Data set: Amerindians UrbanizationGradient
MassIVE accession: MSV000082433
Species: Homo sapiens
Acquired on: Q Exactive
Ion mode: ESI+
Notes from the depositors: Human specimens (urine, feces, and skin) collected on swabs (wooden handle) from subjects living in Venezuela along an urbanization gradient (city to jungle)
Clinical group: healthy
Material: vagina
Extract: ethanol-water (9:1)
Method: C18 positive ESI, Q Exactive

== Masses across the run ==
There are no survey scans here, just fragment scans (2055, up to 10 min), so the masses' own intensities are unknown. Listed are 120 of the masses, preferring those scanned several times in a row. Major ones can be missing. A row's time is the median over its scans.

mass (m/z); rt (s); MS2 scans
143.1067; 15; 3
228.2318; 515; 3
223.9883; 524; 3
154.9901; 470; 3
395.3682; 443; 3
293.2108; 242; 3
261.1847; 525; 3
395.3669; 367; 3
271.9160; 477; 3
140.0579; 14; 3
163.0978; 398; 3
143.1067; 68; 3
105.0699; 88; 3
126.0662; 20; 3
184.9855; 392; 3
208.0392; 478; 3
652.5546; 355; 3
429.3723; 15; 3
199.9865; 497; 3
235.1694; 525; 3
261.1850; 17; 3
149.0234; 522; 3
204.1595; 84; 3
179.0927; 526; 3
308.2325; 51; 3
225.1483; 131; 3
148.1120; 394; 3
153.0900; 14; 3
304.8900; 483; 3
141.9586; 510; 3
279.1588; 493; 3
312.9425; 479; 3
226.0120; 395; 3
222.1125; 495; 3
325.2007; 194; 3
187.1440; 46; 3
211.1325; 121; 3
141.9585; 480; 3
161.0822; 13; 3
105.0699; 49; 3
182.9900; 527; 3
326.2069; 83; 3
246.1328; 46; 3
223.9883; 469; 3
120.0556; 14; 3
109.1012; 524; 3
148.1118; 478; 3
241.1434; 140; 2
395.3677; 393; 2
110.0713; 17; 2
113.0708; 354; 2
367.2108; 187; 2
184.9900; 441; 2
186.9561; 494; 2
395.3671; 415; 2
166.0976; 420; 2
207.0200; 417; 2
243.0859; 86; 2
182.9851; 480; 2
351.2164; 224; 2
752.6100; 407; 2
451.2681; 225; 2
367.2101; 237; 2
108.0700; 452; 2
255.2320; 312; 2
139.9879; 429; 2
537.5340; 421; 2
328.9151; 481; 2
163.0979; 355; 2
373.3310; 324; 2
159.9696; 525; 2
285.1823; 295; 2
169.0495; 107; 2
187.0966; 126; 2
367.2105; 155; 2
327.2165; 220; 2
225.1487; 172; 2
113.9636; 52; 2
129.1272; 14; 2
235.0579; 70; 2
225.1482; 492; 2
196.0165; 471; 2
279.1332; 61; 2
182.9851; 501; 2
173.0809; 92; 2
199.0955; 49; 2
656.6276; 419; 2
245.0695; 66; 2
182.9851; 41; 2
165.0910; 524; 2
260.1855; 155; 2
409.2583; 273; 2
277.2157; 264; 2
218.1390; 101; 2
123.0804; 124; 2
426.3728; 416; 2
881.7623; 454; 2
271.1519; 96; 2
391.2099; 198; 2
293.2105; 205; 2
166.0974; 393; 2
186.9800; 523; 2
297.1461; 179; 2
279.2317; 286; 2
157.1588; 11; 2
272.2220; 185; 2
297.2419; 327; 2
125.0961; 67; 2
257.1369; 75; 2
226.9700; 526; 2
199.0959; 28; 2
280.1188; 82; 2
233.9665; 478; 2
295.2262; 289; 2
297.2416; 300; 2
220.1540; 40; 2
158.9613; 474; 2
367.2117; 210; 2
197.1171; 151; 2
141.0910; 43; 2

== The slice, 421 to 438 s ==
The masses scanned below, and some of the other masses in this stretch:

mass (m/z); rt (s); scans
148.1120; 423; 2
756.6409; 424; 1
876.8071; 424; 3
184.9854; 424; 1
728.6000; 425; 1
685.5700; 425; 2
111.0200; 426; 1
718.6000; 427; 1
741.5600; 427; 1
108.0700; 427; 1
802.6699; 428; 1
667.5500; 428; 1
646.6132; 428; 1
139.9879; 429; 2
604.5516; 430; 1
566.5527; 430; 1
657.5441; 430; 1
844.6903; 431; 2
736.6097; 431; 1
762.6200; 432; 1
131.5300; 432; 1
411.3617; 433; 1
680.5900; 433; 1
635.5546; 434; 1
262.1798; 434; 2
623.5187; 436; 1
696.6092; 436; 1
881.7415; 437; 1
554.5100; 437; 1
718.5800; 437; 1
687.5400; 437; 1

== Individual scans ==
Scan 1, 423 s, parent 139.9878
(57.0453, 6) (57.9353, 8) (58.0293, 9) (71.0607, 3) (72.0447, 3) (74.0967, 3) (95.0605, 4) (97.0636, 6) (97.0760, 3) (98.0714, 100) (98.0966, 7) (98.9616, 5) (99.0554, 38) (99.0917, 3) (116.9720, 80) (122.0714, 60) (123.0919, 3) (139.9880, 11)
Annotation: Reads as inorganic or metal-containing ion. This scan alone may not settle the call. (p = 0.78)

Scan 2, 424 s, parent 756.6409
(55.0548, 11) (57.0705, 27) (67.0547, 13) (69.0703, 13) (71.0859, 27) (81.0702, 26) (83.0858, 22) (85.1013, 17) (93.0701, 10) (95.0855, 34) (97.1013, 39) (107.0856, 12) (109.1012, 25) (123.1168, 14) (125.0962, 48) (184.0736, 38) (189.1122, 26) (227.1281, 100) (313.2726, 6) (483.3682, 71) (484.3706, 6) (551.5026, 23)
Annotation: Small ions: 123.1168 C9H15+, 109.1012 C8H13+, 107.0856 C8H11+, 97.1013 C7H13+, 95.0855 C7H11+, 93.0701 C7H9+, 85.1013 C6H13+, 83.0858 C6H11+, 81.0702 C6H9+, 71.0859 C5H11+, 69.0703 C5H9+, 67.0547 C5H7+, 57.0705 C4H9+, 55.0548 C4H7+. No formula scored well. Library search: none.

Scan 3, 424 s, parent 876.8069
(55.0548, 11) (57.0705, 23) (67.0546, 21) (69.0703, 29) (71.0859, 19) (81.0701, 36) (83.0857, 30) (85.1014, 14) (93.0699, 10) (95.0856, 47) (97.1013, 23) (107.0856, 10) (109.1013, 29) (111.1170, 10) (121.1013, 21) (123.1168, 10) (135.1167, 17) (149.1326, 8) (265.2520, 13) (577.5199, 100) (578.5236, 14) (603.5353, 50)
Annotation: Best ion formula, uncertain: C55H106NO6+.
Peak formulas, by exact mass:
- 55.0548: C4H7+
- 57.0705: C4H9+
- 67.0546: C5H7+
- 69.0703: C5H9+
- 71.0859: C5H11+
- 81.0701: C6H9+
- 83.0857: C6H11+
- 85.1014: C6H13+
- 93.0699: C7H9+
- 95.0856: C7H11+
- 97.1013: C7H13+
- 107.0856: C8H11+
- 109.1013: C8H13+
- 111.1170: C8H15+
- 123.1168: C9H15+
- 135.1167: C10H15+
- 149.1326: C11H17+
- 265.2520: C18H33O+
- 577.5199: C37H69O4+
- 603.5353: C39H71O4+

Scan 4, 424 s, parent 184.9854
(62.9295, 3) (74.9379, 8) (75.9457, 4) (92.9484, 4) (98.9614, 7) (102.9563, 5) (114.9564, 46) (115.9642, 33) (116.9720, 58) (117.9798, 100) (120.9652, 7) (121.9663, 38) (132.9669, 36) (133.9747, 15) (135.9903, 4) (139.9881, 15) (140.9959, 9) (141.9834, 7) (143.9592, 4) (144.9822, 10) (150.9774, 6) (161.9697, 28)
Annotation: Reads as inorganic or metal-containing ion. (p = 0.80)

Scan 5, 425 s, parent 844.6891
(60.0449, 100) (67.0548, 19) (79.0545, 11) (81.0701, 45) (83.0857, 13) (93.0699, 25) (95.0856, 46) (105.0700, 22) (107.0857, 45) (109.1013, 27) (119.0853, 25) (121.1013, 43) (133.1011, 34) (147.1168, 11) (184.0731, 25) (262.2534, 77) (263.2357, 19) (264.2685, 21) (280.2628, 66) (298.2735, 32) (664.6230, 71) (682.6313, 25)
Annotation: A weak lead: HexCer 42:1;O4, C48H93NO10, [M+H]+. (p = 0.60).
Peak formulas, by exact mass:
- 60.0449: C2H6NO+
- 67.0548: C5H7+
- 79.0545: C6H7+
- 81.0701: C6H9+
- 83.0857: C6H11+
- 93.0699: C7H9+
- 95.0856: C7H11+
- 105.0700: C8H9+
- 107.0857: C8H11+
- 109.1013: C8H13+
- 119.0853: C9H11+
- 147.1168: C11H15+
- 262.2534: C18H32N+
- 263.2357: C18H31O+
- 264.2685: C18H34N+
- 280.2628: C18H34NO+
- 298.2735: C18H36NO2+
- 664.6230: C42H82NO4+ (loss of C6H12O6)
- 682.6313: C42H84NO5+ (loss of C6H10O5)

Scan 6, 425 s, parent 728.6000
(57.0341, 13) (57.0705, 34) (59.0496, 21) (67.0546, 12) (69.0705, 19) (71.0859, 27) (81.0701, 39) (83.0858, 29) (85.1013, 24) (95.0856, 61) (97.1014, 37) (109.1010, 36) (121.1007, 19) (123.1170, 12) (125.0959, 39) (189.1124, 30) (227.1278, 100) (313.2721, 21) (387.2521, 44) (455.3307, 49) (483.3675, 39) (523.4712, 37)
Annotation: Best ion formula, uncertain: C42H82NO8+. This scan alone may not settle the call. (p = 0.58).
Peak formulas, by exact mass:
- 57.0341: C3H5O+
- 57.0705: C4H9+
- 59.0496: C3H7O+
- 67.0546: C5H7+
- 69.0705: C5H9+
- 71.0859: C5H11+
- 81.0701: C6H9+
- 83.0858: C6H11+
- 85.1013: C6H13+
- 95.0856: C7H11+
- 97.1014: C7H13+
- 109.1010: C8H13+
- 123.1170: C9H15+
- 189.1124: C9H17O4+
- 227.1278: C12H19O4+
- 387.2521: C24H35O4+
- 483.3675: C28H51O6+
- 523.4712: C33H63O4+

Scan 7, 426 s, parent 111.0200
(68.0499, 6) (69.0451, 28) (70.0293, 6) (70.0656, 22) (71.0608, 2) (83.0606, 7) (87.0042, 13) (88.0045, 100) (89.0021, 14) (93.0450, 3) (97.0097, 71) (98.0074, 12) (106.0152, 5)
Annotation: No formula scored well. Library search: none.

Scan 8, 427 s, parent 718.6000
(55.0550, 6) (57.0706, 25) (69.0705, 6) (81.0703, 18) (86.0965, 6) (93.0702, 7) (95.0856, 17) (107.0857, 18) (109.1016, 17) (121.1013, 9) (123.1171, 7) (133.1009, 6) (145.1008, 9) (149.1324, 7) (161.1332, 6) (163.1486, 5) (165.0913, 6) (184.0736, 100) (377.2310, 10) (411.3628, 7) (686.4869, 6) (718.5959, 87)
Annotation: Small ions: 163.1486 C12H19+, 161.1332 C12H17+, 149.1324 C11H17+, 145.1008 C11H13+, 123.1171 C9H15+, 109.1016 C8H13+, 107.0857 C8H11+, 95.0856 C7H11+, 93.0702 C7H9+, 86.0965 C5H12N+, 81.0703 C6H9+, 69.0705 C5H9+, 57.0706 C4H9+, 55.0550 C4H7+. No formula scored well. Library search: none.

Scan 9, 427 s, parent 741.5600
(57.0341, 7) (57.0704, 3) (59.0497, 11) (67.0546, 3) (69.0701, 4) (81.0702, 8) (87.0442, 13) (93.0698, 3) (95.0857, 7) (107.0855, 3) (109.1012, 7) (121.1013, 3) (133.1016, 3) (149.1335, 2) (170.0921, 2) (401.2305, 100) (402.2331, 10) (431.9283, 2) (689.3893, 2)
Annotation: Small ions: 109.1012 C8H13+, 95.0857 C7H11+, 87.0442 C4H7O2+, 81.0702 C6H9+, 59.0497 C3H7O+, 57.0341 C3H5O+. Tentative formulas, best first: C41H77N2O9+, score 0.09. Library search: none.

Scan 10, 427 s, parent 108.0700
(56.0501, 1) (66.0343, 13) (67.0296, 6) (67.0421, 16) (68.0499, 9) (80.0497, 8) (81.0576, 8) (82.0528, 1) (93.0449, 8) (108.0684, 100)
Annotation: Small ions: 93.0449 C5H5N2+, 80.0497 C5H6N+, 68.0499 C4H6N+, 67.0296 C3H3N2+, 66.0343 C4H4N+. No formula scored well. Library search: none.

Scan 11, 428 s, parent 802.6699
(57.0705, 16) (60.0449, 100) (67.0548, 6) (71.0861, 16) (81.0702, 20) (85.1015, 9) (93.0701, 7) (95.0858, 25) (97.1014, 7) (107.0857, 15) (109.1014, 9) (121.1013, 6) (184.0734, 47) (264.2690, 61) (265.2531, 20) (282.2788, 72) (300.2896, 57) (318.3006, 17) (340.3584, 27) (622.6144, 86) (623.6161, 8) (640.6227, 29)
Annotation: Small ions: 109.1014 C8H13+, 107.0857 C8H11+, 97.1014 C7H13+, 95.0858 C7H11+, 93.0701 C7H9+, 85.1015 C6H13+, 81.0702 C6H9+, 71.0861 C5H11+, 67.0548 C5H7+, 60.0449 C2H6NO+, 57.0705 C4H9+. No formula scored well. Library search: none.

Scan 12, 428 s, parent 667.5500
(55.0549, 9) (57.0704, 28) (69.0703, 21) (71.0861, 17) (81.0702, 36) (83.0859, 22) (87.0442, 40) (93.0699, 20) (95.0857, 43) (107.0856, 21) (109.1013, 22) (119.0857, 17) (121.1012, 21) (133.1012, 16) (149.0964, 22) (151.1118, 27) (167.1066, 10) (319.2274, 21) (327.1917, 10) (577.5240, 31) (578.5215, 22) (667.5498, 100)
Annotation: Small ions: 149.0964 C10H13O+, 119.0857 C9H11+, 109.1013 C8H13+, 107.0856 C8H11+, 95.0857 C7H11+, 93.0699 C7H9+, 87.0442 C4H7O2+, 83.0859 C6H11+, 81.0702 C6H9+, 71.0861 C5H11+, 69.0703 C5H9+, 57.0704 C4H9+, 55.0549 C4H7+. No formula scored well. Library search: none.

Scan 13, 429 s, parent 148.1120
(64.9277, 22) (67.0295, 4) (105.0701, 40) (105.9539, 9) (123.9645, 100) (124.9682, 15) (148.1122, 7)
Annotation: Composition C10H14N+; not identified further. This scan alone may not settle the call. Some main peaks are unassigned, so the spectrum may be mixed.

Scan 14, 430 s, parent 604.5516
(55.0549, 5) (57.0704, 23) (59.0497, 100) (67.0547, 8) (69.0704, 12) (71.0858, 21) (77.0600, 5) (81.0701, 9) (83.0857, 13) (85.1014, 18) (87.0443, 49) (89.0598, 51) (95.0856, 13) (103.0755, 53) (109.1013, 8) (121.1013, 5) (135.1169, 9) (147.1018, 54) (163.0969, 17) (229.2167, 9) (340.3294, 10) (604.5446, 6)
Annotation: Tentative formulas, best first: C35H74NO6+, score 0.55. The first would be C35H70O6 as [M+NH4]+. Under C35H74NO6+: assigned ions: 229.2167 C14H29O2+, 163.0969 C7H15O4+, 147.1018 C7H15O3+, 135.1169 C10H15+, 109.1013 C8H13+, 103.0755 C5H11O2+, 95.0856 C7H11+, 87.0443 C4H7O2+, 85.1014 C6H13+, 83.0857 C6H11+, 81.0701 C6H9+, 77.0600 C3H9O2+, 71.0858 C5H11+, 69.0704 C5H9+, 67.0547 C5H7+, 59.0497 C3H7O+, 57.0704 C4H9+, 55.0549 C4H7+. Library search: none.

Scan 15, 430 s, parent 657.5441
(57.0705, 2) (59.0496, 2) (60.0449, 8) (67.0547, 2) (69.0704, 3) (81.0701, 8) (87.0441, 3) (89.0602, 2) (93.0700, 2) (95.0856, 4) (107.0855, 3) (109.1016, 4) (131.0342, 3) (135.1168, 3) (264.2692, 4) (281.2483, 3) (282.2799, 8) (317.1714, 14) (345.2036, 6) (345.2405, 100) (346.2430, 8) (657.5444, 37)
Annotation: Small ions: 81.0701 C6H9+, 60.0449 C2H6NO+. No formula scored well. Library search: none.

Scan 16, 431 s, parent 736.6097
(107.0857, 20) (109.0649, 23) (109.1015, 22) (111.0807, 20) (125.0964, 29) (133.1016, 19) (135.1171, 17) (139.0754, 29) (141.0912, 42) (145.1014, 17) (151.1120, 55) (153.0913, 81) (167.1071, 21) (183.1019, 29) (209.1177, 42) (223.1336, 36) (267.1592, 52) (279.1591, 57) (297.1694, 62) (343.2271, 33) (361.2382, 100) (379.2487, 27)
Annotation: Tentative formulas, best first: C44H82NO7+, score 0.79. The first would be C44H81NO7 as [M+H]+. Under C44H82NO7+: peaks explained: 379.2487 C22H35O5+, 361.2382 C22H33O4+, 343.2271 C22H31O3+, 297.1694 C16H25O5+, 279.1591 C16H23O4+, 267.1592 C15H23O4+, 223.1336 C13H19O3+, 209.1177 C12H17O3+, 183.1019 C10H15O3+, 167.1071 C10H15O2+, 153.0913 C9H13O2+, 151.1120 C10H15O+, 145.1014 C11H13+, 141.0912 C8H13O2+, 139.0754 C8H11O2+, 135.1171 C10H15+, 111.0807 C7H11O+, 109.1015 C8H13+, 109.0649 C7H9O+, 107.0857 C8H11+. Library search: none.

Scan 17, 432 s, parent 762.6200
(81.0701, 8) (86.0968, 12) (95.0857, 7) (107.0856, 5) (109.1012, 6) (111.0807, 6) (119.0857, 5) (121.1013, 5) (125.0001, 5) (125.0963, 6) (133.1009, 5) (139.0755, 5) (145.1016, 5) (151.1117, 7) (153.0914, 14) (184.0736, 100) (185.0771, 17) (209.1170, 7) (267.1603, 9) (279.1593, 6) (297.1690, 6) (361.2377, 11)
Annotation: Small ions: 111.0807 C7H11O+, 109.1012 C8H13+, 95.0857 C7H11+, 86.0968 C5H12N+, 81.0701 C6H9+. No formula scored well. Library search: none.

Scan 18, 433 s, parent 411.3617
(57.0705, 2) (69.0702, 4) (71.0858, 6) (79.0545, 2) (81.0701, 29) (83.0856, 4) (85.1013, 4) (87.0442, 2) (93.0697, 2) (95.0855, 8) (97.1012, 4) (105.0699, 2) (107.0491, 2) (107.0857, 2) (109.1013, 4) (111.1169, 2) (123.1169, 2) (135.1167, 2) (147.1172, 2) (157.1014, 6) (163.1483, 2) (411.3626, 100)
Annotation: Ion C29H47O+, likely [M+H]+ of C29H46O; structure open. (p = 0.81). Class: Steroids and steroid derivatives.
Candidates, with the chance of each:
- 32% Stigmasta-3,5-dien-7-one, CCC(CCC(C)C1CCC2C3C(=O)C=C4C=CCCC4(C)C3CCC12C)C(C)C as [M+H]+
- 6% CCC(CCC(C)C1CCC2C3C(=O)C=C4CC(O)CCC4(C)C3CCC12C)C(C)C as [M+H-H2O]+
- 4% Stigmasta-4,6-dien-3-one, CCC(CCC(C)C1CCC2C3C=CC4=CC(=O)CCC4(C)C3CCC12C)C(C)C as [M+H]+
- 58% not listed
Peak formulas, by exact mass:
- 57.0705: C4H9+
- 69.0702: C5H9+
- 71.0858: C5H11+
- 79.0545: C6H7+
- 81.0701: C6H9+
- 83.0856: C6H11+
- 85.1013: C6H13+
- 93.0697: C7H9+
- 95.0855: C7H11+
- 97.1012: C7H13+
- 105.0699: C8H9+
- 107.0491: C7H7O+
- 107.0857: C8H11+
- 109.1013: C8H13+
- 111.1169: C8H15+
- 123.1169: C9H15+
- 135.1167: C10H15+
- 147.1172: C11H15+
- 157.1014: C12H13+
- 163.1483: C12H19+
- 411.3626: precursor

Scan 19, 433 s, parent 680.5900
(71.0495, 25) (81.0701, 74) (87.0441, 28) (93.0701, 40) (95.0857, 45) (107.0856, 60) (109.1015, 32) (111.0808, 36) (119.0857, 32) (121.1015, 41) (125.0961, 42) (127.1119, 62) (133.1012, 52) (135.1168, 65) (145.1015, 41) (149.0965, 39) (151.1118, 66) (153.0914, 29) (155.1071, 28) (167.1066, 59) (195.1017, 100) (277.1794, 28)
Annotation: Small ions: 155.1071 C9H15O2+, 149.0965 C10H13O+, 145.1015 C11H13+, 135.1168 C10H15+, 119.0857 C9H11+, 111.0808 C7H11O+, 109.1015 C8H13+, 107.0856 C8H11+, 95.0857 C7H11+, 93.0701 C7H9+, 87.0441 C4H7O2+, 81.0701 C6H9+, 71.0495 C4H7O+. No formula scored well. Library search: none.

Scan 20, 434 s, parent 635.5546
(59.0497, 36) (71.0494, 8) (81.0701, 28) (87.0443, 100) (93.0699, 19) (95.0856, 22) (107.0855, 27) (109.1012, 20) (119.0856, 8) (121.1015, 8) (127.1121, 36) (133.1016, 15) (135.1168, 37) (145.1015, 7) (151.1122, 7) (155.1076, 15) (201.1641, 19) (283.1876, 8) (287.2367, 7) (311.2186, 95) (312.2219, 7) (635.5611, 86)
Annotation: Small ions: 155.1076 C9H15O2+, 151.1122 C10H15O+, 145.1015 C11H13+, 135.1168 C10H15+, 127.1121 C8H15O+, 119.0856 C9H11+, 109.1012 C8H13+, 107.0855 C8H11+, 95.0856 C7H11+, 93.0699 C7H9+, 87.0443 C4H7O2+, 81.0701 C6H9+, 71.0494 C4H7O+, 59.0497 C3H7O+. No formula scored well. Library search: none.

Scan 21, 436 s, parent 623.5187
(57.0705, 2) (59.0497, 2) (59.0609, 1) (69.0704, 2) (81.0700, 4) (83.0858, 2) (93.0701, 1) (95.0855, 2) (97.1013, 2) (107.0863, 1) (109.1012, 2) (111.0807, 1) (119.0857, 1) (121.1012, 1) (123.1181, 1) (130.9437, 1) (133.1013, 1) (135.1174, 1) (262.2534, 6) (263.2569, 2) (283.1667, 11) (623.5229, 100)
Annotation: Small ions: 135.1174 C10H15+, 119.0857 C9H11+, 111.0807 C7H11O+, 109.1012 C8H13+, 107.0863 C8H11+, 97.1013 C7H13+, 95.0855 C7H11+, 93.0701 C7H9+, 83.0858 C6H11+, 81.0700 C6H9+, 69.0704 C5H9+, 59.0609 C2H7N2+, 59.0497 C3H7O+, 57.0705 C4H9+. No formula scored well. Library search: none.

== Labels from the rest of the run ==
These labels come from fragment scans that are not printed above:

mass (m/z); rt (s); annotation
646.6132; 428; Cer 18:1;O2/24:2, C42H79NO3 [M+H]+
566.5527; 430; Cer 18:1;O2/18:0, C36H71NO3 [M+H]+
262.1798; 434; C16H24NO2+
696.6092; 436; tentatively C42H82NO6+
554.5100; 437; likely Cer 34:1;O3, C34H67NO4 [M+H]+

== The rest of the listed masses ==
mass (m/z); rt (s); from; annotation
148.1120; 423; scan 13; probably C10H14N+ (the spectrum may be mixed)
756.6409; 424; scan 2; unlabelled
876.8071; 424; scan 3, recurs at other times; tentatively C55H106NO6+ (perhaps background, or a peak's tail)
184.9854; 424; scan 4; probably an inorganic or metal-containing ion
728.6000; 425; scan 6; tentatively C42H82NO8+
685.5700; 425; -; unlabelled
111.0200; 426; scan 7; unlabelled
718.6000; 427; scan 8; unlabelled
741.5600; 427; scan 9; unlabelled
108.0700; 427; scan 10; unlabelled
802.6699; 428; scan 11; unlabelled
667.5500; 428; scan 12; unlabelled
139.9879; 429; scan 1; probably an inorganic or metal-containing ion
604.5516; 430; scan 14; unlabelled
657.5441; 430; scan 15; unlabelled
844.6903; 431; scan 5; tentatively HexCer 42:1;O4, C48H93NO10 [M+H]+
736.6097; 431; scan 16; unlabelled
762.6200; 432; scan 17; unlabelled
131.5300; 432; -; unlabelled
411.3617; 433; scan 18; probably C29H46O [M+H]+
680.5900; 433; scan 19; unlabelled
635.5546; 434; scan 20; unlabelled
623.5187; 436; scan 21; unlabelled
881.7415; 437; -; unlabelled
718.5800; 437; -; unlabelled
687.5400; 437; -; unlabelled